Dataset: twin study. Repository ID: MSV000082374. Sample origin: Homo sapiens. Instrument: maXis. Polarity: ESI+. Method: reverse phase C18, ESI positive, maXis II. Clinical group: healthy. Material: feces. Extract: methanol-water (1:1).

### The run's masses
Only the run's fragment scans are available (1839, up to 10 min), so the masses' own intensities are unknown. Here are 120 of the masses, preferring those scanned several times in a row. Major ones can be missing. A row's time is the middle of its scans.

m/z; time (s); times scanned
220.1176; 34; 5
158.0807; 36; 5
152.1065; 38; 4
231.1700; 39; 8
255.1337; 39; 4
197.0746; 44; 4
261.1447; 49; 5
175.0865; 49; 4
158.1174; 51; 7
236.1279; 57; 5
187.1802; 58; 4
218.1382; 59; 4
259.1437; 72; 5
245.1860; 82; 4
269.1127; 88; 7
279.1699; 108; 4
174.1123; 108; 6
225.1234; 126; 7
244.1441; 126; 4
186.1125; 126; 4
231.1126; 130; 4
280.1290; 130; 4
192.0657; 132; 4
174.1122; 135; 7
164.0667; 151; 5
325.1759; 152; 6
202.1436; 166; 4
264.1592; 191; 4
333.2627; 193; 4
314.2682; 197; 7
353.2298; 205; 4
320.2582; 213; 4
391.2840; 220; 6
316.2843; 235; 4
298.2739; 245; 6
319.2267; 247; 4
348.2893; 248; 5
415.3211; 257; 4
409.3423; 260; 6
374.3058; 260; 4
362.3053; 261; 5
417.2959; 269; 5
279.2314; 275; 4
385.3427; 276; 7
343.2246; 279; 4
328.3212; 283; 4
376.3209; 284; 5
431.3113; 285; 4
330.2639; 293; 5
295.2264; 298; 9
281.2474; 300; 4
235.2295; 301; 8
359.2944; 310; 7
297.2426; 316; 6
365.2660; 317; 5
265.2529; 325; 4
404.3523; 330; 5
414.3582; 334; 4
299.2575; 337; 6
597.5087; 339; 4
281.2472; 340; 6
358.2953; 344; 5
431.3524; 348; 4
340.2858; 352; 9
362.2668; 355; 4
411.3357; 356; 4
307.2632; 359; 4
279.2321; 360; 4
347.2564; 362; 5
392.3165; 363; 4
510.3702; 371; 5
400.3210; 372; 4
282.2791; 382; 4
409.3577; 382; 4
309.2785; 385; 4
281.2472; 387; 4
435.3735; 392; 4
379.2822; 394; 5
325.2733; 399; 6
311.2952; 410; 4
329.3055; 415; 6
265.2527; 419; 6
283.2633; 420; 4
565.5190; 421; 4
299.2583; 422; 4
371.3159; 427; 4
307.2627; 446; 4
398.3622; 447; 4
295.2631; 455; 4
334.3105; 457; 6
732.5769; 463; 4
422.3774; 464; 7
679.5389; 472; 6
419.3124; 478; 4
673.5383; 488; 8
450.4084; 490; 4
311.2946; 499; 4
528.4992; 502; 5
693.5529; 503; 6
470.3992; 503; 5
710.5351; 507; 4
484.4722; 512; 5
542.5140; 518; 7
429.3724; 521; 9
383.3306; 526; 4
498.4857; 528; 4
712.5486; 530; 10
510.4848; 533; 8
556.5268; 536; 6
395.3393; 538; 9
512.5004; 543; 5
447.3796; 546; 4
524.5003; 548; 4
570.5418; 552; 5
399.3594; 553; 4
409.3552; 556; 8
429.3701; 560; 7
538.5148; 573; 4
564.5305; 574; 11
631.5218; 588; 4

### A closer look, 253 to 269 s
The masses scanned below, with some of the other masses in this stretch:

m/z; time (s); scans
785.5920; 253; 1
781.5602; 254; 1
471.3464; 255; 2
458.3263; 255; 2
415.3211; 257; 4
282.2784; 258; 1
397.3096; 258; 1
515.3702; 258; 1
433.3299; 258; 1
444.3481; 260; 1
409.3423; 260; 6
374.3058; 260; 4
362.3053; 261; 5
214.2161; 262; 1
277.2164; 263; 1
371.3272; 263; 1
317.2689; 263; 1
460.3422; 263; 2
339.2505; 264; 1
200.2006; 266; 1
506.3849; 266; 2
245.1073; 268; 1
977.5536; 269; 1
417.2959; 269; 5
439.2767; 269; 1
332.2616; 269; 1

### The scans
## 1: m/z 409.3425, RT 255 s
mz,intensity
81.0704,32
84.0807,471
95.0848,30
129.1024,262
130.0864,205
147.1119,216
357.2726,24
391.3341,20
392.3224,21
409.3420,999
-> The ion is C24H45N2O3+. Likely class: Carboxylic acids and derivatives.
Annotated peaks: 409.3420 = C24H45N2O3+ precursor; 147.1119 = C6H15N2O2+; 130.0864 = C6H12NO2+; 129.1024 = C6H13N2O+; 95.0848 = C7H11+; 84.0807 = C5H10N+; 81.0704 = C6H9+

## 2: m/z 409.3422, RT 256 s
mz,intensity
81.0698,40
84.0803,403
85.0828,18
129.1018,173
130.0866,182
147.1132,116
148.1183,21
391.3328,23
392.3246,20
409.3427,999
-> [M+H]+ of C24H44N2O3. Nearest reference: FA 18:2 amide of lysine; the fit is partial. Belongs to N-acyl amide.
Annotated peaks: 409.3427 = C24H45N2O3+ precursor; 147.1132 = C6H15N2O2+; 130.0866 = C6H12NO2+; 129.1018 = C6H13N2O+; 84.0803 = C5H10N+; 81.0698 = C6H9+

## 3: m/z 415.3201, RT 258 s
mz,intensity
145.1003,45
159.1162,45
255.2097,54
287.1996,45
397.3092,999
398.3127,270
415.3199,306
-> The ion is C27H43O3+. Likely class: Steroids and steroid derivatives.
Annotated peaks: 415.3199 = C27H43O3+ precursor; 397.3092 = C27H41O2+ (H2O lost); 287.1996 = C19H27O2+ (C8H16O lost); 255.2097 = C19H27+ (C8H16O3 lost); 159.1162 = C12H15+; 145.1003 = C11H13+

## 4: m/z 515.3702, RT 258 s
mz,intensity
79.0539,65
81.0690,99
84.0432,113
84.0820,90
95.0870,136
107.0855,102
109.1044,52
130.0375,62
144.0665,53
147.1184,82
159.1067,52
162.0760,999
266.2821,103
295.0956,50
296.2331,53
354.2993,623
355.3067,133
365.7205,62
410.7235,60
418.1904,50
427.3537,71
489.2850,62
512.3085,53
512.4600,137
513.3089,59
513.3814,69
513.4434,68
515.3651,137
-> Fragments with one fitting formula: 107.0855 C8H11+, 81.0690 C6H9+, 79.0539 C6H7+. Formula: undetermined. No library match.

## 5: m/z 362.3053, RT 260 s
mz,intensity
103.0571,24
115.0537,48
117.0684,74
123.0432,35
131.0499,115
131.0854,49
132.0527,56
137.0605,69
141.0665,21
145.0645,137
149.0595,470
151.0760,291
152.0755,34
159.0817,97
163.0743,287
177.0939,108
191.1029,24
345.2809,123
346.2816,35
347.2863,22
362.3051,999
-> The ion is C23H40NO2+. Likely class: Carboxylic acids and derivatives.
Annotated peaks: 362.3051 = C23H40NO2+ precursor; 163.0743 = C10H11O2+ (C13H29N lost); 151.0760 = C9H11O2+; 149.0595 = C9H9O2+; 145.0645 = C10H9O+; 137.0605 = C8H9O2+; 131.0854 = C10H11+; 131.0499 = C9H7O+; 123.0432 = C7H7O2+; 115.0537 = C9H7+

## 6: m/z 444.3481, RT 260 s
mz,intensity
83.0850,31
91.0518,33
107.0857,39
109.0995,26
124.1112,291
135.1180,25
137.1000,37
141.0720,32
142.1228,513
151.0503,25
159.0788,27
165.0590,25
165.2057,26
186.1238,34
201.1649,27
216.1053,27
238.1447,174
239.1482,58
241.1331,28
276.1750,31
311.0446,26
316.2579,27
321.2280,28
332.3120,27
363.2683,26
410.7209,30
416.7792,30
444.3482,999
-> Tentative composition C28H46NO3+.
Annotated peaks: 444.3482 = C28H46NO3+ precursor; 363.2683 = C26H35O+; 238.1447 = C13H20NO3+; 142.1228 = C8H16NO+; 124.1112 = C8H14N+; 107.0857 = C8H11+; 83.0850 = C6H11+

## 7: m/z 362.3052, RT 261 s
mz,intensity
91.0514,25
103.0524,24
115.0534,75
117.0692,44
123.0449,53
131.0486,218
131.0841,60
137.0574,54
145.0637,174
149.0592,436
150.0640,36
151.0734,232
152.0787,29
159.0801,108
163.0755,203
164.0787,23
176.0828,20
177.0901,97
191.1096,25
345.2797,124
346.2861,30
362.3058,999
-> The ion is C23H40NO2+. Likely class: Carboxylic acids and derivatives.
Annotated peaks: 362.3058 = C23H40NO2+ precursor; 345.2797 = C23H37O2+ (NH3 lost); 177.0901 = C11H13O2+ (C12H27N lost); 163.0755 = C10H11O2+ (C13H29N lost); 159.0801 = C11H11O+; 149.0592 = C9H9O2+; 145.0637 = C10H9O+; 131.0841 = C10H11+; 131.0486 = C9H7O+; 117.0692 = C9H9+; 115.0534 = C9H7+

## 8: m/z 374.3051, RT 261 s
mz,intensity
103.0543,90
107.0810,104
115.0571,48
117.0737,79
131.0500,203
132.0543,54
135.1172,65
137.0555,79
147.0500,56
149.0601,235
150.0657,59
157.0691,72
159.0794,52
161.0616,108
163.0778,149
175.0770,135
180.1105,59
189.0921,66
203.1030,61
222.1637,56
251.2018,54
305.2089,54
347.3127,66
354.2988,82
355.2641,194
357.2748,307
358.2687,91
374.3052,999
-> The ion is C24H40NO2+.

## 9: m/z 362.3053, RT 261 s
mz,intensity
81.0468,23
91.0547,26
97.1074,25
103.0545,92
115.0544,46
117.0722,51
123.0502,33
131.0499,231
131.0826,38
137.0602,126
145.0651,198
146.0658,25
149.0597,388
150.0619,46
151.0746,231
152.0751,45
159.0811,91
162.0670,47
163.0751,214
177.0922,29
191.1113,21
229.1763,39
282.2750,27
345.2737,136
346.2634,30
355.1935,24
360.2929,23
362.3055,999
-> The ion is C23H40NO2+. Likely class: Carboxylic acids and derivatives.
Annotated peaks: 362.3055 = C23H40NO2+ precursor; 163.0751 = C10H11O2+ (C13H29N lost); 162.0670 = C10H10O2+•; 159.0811 = C11H11O+; 151.0746 = C9H11O2+; 149.0597 = C9H9O2+; 145.0651 = C10H9O+; 137.0602 = C8H9O2+; 131.0499 = C9H7O+; 115.0544 = C9H7+; 103.0545 = C8H7+; 91.0547 = C7H7+

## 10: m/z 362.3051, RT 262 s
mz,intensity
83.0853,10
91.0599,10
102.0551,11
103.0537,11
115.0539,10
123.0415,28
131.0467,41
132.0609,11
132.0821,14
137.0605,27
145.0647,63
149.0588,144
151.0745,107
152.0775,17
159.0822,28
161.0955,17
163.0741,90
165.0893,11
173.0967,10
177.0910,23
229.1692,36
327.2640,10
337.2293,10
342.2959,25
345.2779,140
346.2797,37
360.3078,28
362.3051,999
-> The ion is C23H40NO2+. Likely class: Carboxylic acids and derivatives.
Annotated peaks: 362.3051 = C23H40NO2+ precursor; 345.2779 = C23H37O2+ (NH3 lost); 177.0910 = C11H13O2+ (C12H27N lost); 173.0967 = C12H13O+; 163.0741 = C10H11O2+ (C13H29N lost); 161.0955 = C11H13O+; 151.0745 = C9H11O2+; 149.0588 = C9H9O2+; 145.0647 = C10H9O+; 137.0605 = C8H9O2+; 115.0539 = C9H7+; 103.0537 = C8H7+; 102.0551 = C4H8NO2+; 83.0853 = C6H11+

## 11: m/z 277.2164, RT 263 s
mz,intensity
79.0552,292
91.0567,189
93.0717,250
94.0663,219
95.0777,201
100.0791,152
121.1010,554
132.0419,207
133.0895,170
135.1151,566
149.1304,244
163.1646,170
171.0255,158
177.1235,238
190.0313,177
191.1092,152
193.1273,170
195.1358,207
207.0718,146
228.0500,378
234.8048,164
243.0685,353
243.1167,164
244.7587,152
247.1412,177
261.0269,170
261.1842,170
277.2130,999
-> Fragments with one fitting formula: 121.1010 C9H13+. Formula: undetermined. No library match.

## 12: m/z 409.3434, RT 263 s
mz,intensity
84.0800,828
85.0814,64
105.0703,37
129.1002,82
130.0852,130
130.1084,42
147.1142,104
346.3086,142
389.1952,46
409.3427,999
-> Likely formula C24H44N2O3 ([M+H]+, ion C24H45N2O3+). Likely class: Carboxylic acids and derivatives.
Annotated peaks: 409.3427 = C24H45N2O3+ precursor; 346.3086 = C23H40NO+ (CH5NO2 lost); 130.0852 = C6H12NO2+; 105.0703 = C8H9+; 84.0800 = C5H10N+

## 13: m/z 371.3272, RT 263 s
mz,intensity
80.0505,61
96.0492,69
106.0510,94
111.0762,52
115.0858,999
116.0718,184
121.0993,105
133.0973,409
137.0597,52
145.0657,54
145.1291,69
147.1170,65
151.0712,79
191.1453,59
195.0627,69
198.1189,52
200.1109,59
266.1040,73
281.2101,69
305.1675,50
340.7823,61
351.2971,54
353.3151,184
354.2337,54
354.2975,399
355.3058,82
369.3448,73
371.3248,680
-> The ion is C21H43N2O3+.
Annotated peaks: 371.3248 = C21H43N2O3+ precursor; 354.2975 = C21H40NO3+ (NH3 lost); 353.3151 = C21H41N2O2+ (H2O lost); 147.1170 = C11H15+; 137.0597 = C8H9O2+; 133.0973 = C5H13N2O2+; 115.0858 = C5H11N2O+

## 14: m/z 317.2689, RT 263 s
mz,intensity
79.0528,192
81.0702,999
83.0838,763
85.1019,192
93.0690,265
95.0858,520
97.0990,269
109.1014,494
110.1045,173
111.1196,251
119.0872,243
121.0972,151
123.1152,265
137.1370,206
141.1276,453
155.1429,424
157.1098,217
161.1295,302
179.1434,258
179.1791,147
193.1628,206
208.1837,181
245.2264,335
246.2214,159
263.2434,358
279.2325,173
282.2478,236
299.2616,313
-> The ion is C18H37O4+. Some main peaks are unassigned, so the spectrum may be mixed.

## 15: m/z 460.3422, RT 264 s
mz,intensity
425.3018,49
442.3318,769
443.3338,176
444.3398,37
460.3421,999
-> The ion is C28H46NO4+. Likely class: Steroids and steroid derivatives.
Annotated peaks: 460.3421 = C28H46NO4+ precursor; 442.3318 = C28H44NO3+ (H2O lost); 425.3018 = C28H41O3+ (H2O + NH3 lost)

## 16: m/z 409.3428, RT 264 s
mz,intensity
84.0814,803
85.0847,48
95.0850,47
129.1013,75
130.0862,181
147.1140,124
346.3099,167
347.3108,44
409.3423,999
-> Likely formula C24H44N2O3 ([M+H]+, ion C24H45N2O3+). Likely class: Carboxylic acids and derivatives.
Annotated peaks: 409.3423 = C24H45N2O3+ precursor; 346.3099 = C23H40NO+ (CH5NO2 lost); 130.0862 = C6H12NO2+; 129.1013 = C6H13N2O+; 95.0850 = C7H11+; 84.0814 = C5H10N+

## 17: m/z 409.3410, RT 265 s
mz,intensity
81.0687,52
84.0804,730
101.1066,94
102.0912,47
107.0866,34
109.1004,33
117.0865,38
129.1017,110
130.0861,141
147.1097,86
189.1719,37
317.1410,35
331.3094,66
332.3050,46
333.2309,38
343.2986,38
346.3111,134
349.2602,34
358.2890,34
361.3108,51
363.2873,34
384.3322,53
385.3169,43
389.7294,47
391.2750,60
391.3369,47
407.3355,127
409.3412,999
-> Likely formula C24H44N2O3 ([M+H]+, ion C24H45N2O3+). Likely class: Carboxylic acids and derivatives.
Annotated peaks: 363.2873 = C23H39O3+ (CH6N2 lost); 346.3111 = C23H40NO+ (CH5NO2 lost); 331.3094 = C22H39N2+ (C2H6O3 lost); 130.0861 = C6H12NO2+; 129.1017 = C6H13N2O+; 109.1004 = C8H13+; 102.0912 = C5H12NO+; 101.1066 = C5H13N2+; 84.0804 = C5H10N+; 81.0687 = C6H9+

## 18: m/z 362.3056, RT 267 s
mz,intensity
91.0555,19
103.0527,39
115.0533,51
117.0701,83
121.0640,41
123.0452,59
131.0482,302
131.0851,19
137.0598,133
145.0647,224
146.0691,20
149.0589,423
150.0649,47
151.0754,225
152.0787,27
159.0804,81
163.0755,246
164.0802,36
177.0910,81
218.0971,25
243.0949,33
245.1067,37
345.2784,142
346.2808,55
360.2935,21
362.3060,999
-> The ion is C23H40NO2+. Likely class: Carboxylic acids and derivatives.
Annotated peaks: 362.3060 = C23H40NO2+ precursor; 345.2784 = C23H37O2+ (NH3 lost); 177.0910 = C11H13O2+ (C12H27N lost); 163.0755 = C10H11O2+ (C13H29N lost); 159.0804 = C11H11O+; 151.0754 = C9H11O2+; 149.0589 = C9H9O2+; 145.0647 = C10H9O+; 137.0598 = C8H9O2+; 131.0851 = C10H11+; 131.0482 = C9H7O+; 121.0640 = C8H9O+; 117.0701 = C9H9+; 115.0533 = C9H7+

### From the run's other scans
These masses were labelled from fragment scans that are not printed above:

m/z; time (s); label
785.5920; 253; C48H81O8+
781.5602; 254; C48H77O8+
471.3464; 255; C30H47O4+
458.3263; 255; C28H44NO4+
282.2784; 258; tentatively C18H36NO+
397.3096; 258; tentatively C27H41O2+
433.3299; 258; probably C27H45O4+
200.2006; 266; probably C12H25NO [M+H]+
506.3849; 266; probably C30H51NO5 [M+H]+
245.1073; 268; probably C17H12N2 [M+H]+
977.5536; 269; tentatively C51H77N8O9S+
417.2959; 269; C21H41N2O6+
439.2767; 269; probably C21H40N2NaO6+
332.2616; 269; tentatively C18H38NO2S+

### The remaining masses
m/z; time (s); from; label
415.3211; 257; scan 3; C27H43O3+
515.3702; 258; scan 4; unknown
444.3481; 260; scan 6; tentatively C28H46NO3+
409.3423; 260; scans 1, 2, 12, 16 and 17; tentatively FA 18:2 amide of lysine or an isomer, C24H44N2O3 [M+H]+
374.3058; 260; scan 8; probably C24H40NO2+
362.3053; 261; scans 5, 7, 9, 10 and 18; C23H40NO2+
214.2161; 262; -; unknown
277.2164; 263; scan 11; unknown
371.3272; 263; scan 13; C21H43N2O3+
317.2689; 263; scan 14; probably C18H37O4+ (the spectrum may be mixed)
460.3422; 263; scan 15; C28H46NO4+
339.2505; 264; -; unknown